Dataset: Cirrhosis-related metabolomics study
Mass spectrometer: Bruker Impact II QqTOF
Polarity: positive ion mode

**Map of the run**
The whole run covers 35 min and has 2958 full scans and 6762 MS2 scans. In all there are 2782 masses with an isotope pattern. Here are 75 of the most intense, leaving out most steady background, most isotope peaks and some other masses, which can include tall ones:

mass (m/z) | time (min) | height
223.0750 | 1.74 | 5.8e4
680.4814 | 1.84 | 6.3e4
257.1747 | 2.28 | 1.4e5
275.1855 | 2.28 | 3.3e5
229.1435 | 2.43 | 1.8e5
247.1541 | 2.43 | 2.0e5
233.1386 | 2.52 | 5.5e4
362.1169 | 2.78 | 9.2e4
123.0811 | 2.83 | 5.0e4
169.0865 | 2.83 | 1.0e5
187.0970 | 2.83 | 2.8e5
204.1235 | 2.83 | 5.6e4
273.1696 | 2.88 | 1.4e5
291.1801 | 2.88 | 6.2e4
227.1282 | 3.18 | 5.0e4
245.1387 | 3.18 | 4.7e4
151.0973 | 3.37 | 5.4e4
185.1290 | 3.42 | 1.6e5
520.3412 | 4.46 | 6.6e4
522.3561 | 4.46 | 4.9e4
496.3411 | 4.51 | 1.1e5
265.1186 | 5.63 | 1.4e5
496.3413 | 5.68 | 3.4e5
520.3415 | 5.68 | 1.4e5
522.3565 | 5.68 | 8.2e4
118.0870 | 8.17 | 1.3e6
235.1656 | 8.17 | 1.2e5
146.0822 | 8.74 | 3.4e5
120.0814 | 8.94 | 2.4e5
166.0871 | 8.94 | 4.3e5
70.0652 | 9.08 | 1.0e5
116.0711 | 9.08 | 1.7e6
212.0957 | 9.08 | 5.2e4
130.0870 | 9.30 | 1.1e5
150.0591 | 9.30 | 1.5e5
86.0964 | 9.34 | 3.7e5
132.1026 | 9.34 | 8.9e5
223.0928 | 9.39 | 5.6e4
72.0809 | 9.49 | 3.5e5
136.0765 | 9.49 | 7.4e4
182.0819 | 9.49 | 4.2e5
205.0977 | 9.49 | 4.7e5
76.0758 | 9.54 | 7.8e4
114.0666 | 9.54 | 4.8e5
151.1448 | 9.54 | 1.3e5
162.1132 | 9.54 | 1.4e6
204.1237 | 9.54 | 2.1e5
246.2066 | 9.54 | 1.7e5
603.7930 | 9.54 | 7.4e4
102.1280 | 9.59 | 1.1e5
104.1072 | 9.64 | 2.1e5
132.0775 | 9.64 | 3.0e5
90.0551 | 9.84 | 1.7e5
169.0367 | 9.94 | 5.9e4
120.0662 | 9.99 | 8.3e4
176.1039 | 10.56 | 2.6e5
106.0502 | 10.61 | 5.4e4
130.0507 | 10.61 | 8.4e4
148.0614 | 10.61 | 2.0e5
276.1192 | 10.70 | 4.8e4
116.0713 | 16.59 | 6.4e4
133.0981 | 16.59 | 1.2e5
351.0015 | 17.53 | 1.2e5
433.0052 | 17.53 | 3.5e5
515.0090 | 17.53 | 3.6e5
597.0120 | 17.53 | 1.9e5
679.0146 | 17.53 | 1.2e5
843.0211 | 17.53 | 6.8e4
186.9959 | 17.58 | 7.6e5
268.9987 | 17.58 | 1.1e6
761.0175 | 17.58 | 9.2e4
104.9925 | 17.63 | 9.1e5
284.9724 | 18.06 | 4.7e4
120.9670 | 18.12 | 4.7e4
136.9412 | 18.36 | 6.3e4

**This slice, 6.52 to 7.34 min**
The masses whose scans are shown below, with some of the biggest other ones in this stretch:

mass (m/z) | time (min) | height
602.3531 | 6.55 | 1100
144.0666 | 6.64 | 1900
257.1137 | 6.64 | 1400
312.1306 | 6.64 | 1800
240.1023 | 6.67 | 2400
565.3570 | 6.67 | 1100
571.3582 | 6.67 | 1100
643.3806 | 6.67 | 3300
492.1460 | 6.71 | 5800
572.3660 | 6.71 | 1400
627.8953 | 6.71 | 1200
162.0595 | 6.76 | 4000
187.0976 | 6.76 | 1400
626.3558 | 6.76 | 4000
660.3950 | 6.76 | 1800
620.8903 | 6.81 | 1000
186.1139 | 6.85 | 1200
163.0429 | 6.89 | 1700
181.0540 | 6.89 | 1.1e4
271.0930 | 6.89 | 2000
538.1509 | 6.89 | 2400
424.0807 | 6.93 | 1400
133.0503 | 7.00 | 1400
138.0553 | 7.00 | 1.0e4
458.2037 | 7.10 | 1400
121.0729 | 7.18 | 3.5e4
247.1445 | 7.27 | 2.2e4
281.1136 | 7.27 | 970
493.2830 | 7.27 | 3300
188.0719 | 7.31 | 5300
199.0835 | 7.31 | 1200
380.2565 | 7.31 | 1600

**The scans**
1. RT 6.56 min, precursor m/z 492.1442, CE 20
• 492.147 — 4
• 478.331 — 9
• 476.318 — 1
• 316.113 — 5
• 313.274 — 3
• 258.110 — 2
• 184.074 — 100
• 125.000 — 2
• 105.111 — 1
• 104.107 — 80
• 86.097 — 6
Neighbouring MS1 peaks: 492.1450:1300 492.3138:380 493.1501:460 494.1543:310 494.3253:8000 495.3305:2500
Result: By mass alone: 104.107 C5H14NO+, 86.097 C5H12N+. Possible markers: 104.107 (choline). Tentative formulas, best first: C30H22NO6+, score 0.19. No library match.

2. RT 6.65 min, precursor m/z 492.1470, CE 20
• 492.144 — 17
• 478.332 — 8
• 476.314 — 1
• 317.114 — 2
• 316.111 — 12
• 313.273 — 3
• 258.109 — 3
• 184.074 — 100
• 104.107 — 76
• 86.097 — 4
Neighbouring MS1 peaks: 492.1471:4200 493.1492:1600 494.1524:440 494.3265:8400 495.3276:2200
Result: By mass alone: 104.107 C5H14NO+. Possible markers: 104.107 (choline). Tentative formulas, best first: C21H27NNaO11+, score 0.25. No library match.

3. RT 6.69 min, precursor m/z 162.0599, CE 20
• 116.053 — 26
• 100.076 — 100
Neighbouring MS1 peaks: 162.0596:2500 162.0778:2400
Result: Ion C6H12NO2S+, likely [M+H]+ of C6H11NO2S; structure open. This scan alone may not settle the call.
Fragment ions: 100.076 C5H10NO+ (loss of CH2OS); 116.053 C5H10NS+ (loss of CH2O2)

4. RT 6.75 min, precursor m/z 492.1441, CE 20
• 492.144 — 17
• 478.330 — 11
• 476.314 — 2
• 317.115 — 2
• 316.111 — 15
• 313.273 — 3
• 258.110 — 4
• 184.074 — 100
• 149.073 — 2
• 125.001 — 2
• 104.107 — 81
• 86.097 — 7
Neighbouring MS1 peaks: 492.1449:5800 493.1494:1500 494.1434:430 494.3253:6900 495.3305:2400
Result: Neutral losses: C6H8O6 to 316.111. By mass alone: 104.107 C5H14NO+, 86.097 C5H12N+. Possible markers: 104.107 (choline). Tentative formulas, best first: C23H27NO9P+, score 0.15. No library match.

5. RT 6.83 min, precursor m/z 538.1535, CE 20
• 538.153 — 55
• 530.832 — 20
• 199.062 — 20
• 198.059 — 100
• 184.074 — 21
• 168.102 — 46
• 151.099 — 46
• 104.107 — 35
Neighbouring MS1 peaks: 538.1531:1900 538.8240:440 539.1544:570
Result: By mass alone: 104.107 C5H14NO+. Possible markers: 104.107 (choline). Tentative formulas, best first: C28H28NO8S+, score 0.11. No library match.

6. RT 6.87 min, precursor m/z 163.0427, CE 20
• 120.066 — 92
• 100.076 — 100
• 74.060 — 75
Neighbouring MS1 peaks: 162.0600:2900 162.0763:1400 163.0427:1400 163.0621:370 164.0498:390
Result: Ion formula probably C6H11O3S+. This scan alone may not settle the call. Much of the strong signal is not assigned to this ion.

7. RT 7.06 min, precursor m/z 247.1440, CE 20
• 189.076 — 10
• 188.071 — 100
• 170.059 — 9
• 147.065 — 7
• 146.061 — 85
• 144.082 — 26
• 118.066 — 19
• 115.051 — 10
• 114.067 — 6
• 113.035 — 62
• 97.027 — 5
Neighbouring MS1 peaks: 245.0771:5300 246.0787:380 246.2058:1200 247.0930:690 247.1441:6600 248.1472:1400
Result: The ion is C14H19N2O2+.
Fragment ions: 97.027 C5H5O2+ (loss of C9H14N2); 113.035 C4H5N2O2+ (loss of C10H14); 115.051 C4H7N2O2+ (loss of C10H12); 118.066 C8H8N+ (loss of C6H11NO2); 144.082 C10H10N+ (loss of C4H9NO2); 146.061 C9H8NO+ (loss of C5H11NO); 170.059 C11H8NO+; 188.071 C11H10NO2+ (loss of C3H9N)

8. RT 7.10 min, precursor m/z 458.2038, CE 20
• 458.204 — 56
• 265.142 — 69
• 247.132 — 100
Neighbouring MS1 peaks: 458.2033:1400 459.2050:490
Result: Ion C21H32NO10+, likely [M+NH4]+ of C21H28O10; structure open. Class: Organooxygen compounds.
Ranked candidates for C21H28O10 [M+NH4]+: gamma-CEHC glucuronide, Cc1c(OC2OC(C(=O)O)C(O)C(O)C2O)cc2c(c1C)OC(C)(CCC(=O)O)CC2: 0.22; something else: 0.78
Fragment ions: 247.132 C15H19O3+; 265.142 C15H21O4+ (loss of C6H11NO6); 458.204 C21H32NO10+ precursor

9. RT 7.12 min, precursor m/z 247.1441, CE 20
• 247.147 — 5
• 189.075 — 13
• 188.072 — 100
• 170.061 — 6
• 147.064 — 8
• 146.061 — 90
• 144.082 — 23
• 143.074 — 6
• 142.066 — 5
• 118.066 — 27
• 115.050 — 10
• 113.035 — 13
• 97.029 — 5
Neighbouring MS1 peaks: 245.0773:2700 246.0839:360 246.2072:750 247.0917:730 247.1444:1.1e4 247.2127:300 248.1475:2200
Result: The ion is C14H19N2O2+.
Fragment ions: 97.029 C5H5O2+ (loss of C9H14N2); 113.035 C4H5N2O2+ (loss of C10H14); 115.050 C4H7N2O2+ (loss of C10H12); 118.066 C8H8N+ (loss of C6H11NO2); 142.066 C10H8N+ (loss of C4H11NO2); 144.082 C10H10N+ (loss of C4H9NO2); 146.061 C9H8NO+ (loss of C5H11NO); 170.061 C11H8NO+; 188.072 C11H10NO2+ (loss of C3H9N); 247.147 C14H19N2O2+ precursor

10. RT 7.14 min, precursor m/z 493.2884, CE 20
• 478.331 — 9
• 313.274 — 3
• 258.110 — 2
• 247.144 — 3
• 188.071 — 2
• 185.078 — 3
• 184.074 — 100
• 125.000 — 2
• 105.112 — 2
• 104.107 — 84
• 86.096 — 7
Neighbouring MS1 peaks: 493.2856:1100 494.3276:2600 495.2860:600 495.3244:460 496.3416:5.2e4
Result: By mass alone: 104.107 C5H14NO+, 86.096 C5H12N+. Possible markers: 104.107 (choline). Formula: undetermined. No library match.

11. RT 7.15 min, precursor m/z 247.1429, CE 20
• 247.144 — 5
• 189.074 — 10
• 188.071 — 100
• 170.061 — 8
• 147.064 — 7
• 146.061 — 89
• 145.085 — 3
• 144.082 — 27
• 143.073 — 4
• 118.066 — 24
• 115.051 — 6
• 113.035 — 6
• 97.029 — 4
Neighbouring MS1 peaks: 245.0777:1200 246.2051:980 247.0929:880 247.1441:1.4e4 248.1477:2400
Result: The ion is C14H19N2O2+. Class: Carboxylic acids and derivatives.
Fragment ions: 113.035 C4H5N2O2+ (loss of C10H14); 115.051 C4H7N2O2+ (loss of C10H12); 118.066 C8H8N+ (loss of C6H11NO2); 144.082 C10H10N+ (loss of C4H9NO2); 146.061 C9H8NO+ (loss of C5H11NO); 170.061 C11H8NO+; 188.071 C11H10NO2+ (loss of C3H9N); 247.144 C14H19N2O2+ precursor

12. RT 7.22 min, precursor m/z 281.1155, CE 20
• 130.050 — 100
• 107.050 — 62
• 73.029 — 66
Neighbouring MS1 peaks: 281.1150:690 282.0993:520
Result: Ion C13H17N2O5+, likely [M+H]+ of C13H16N2O5; structure open. Class: Carboxylic acids and derivatives. This scan alone may not settle the call.
Ranked candidates for C13H16N2O5 [M+H]+: NC(=O)CCC(NC(=O)Cc1ccc(O)cc1)C(=O)O (in silico): 0.19; 3-hydroxyphenylacetoylglutamine, NC(=O)CCC(NC(=O)Cc1cccc(O)c1)C(=O)O: 0.07; something else: 0.74
Fragment ions: 73.029 C3H5O2+; 107.050 C7H7O+ (loss of C6H10N2O4); 130.050 C5H8NO3+ (loss of C8H9NO2)

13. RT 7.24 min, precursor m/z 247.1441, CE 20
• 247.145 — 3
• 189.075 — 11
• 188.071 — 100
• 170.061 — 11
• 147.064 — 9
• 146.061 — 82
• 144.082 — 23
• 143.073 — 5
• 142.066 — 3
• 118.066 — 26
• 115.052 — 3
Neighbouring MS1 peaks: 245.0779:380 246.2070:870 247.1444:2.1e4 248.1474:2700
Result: The ion is C14H19N2O2+. Class: Carboxylic acids and derivatives.
Fragment ions: 118.066 C8H8N+ (loss of C6H11NO2); 144.082 C10H10N+ (loss of C4H9NO2); 146.061 C9H8NO+ (loss of C5H11NO); 170.061 C11H8NO+; 188.071 C11H10NO2+ (loss of C3H9N); 247.145 C14H19N2O2+ precursor

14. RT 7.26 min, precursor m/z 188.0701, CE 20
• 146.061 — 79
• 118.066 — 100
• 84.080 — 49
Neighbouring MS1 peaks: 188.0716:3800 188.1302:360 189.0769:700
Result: Appears at about the same time as scan 7, which has this ion among its fragments, so it may be a piece broken off in the ion source. From this scan alone: The ion is C11H10NO2+. Possibly formed in the source.
Fragment ions: 118.066 C8H8N+ (loss of C3H2O2); 146.061 C9H8NO+ (loss of C2H2O)

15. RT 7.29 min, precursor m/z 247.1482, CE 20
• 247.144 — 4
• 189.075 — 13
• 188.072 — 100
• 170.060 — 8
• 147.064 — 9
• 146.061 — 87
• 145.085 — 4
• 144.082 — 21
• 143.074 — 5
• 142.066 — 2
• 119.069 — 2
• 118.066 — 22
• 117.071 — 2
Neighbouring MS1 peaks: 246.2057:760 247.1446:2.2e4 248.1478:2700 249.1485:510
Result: The ion is C14H19N2O2+. Class: Carboxylic acids and derivatives.
Fragment ions: 118.066 C8H8N+ (loss of C6H11NO2); 144.082 C10H10N+ (loss of C4H9NO2); 146.061 C9H8NO+ (loss of C5H11NO); 170.060 C11H8NO+; 188.072 C11H10NO2+ (loss of C3H9N); 247.144 C14H19N2O2+ precursor

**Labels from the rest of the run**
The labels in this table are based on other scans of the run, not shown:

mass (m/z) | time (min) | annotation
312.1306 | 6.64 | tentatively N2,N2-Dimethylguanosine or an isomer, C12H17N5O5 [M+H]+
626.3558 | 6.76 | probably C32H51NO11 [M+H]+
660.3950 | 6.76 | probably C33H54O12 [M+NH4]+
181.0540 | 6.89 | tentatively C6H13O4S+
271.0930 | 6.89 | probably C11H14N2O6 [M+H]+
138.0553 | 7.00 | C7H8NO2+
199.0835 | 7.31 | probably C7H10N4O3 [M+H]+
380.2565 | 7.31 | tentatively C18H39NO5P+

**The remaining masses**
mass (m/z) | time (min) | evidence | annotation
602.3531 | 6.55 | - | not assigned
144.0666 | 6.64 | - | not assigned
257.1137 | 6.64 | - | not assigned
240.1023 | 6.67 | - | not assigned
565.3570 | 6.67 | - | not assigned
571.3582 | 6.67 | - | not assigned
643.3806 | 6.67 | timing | probably [M+NH4]+ of the molecule that gives 626.3558 (C32H51NO11)
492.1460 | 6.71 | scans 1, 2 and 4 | not assigned
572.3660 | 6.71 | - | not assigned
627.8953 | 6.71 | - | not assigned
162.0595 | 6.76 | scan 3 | probably C6H11NO2S [M+H]+
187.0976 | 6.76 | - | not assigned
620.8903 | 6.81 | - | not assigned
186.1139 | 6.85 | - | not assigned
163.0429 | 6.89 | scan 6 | tentatively C6H11O3S+ (the spectrum may be mixed)
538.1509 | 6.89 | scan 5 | not assigned
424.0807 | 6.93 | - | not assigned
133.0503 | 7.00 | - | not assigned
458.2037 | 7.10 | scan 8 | probably C21H28O10 [M+NH4]+
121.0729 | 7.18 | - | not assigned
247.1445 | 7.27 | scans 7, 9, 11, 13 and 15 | C14H19N2O2+
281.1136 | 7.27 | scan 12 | probably C13H16N2O5 [M+H]+
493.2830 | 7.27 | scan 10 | not assigned
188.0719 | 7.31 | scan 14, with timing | C11H10NO2+, probably an in-source fragment of the molecule that gives 247.1445 (C14H19N2O2+)

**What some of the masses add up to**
- At 6.76 min, 2 masses probably come from one molecule, C32H51NO11: 626.3558 [M+H]+ and 643.3806 [M+NH4]+.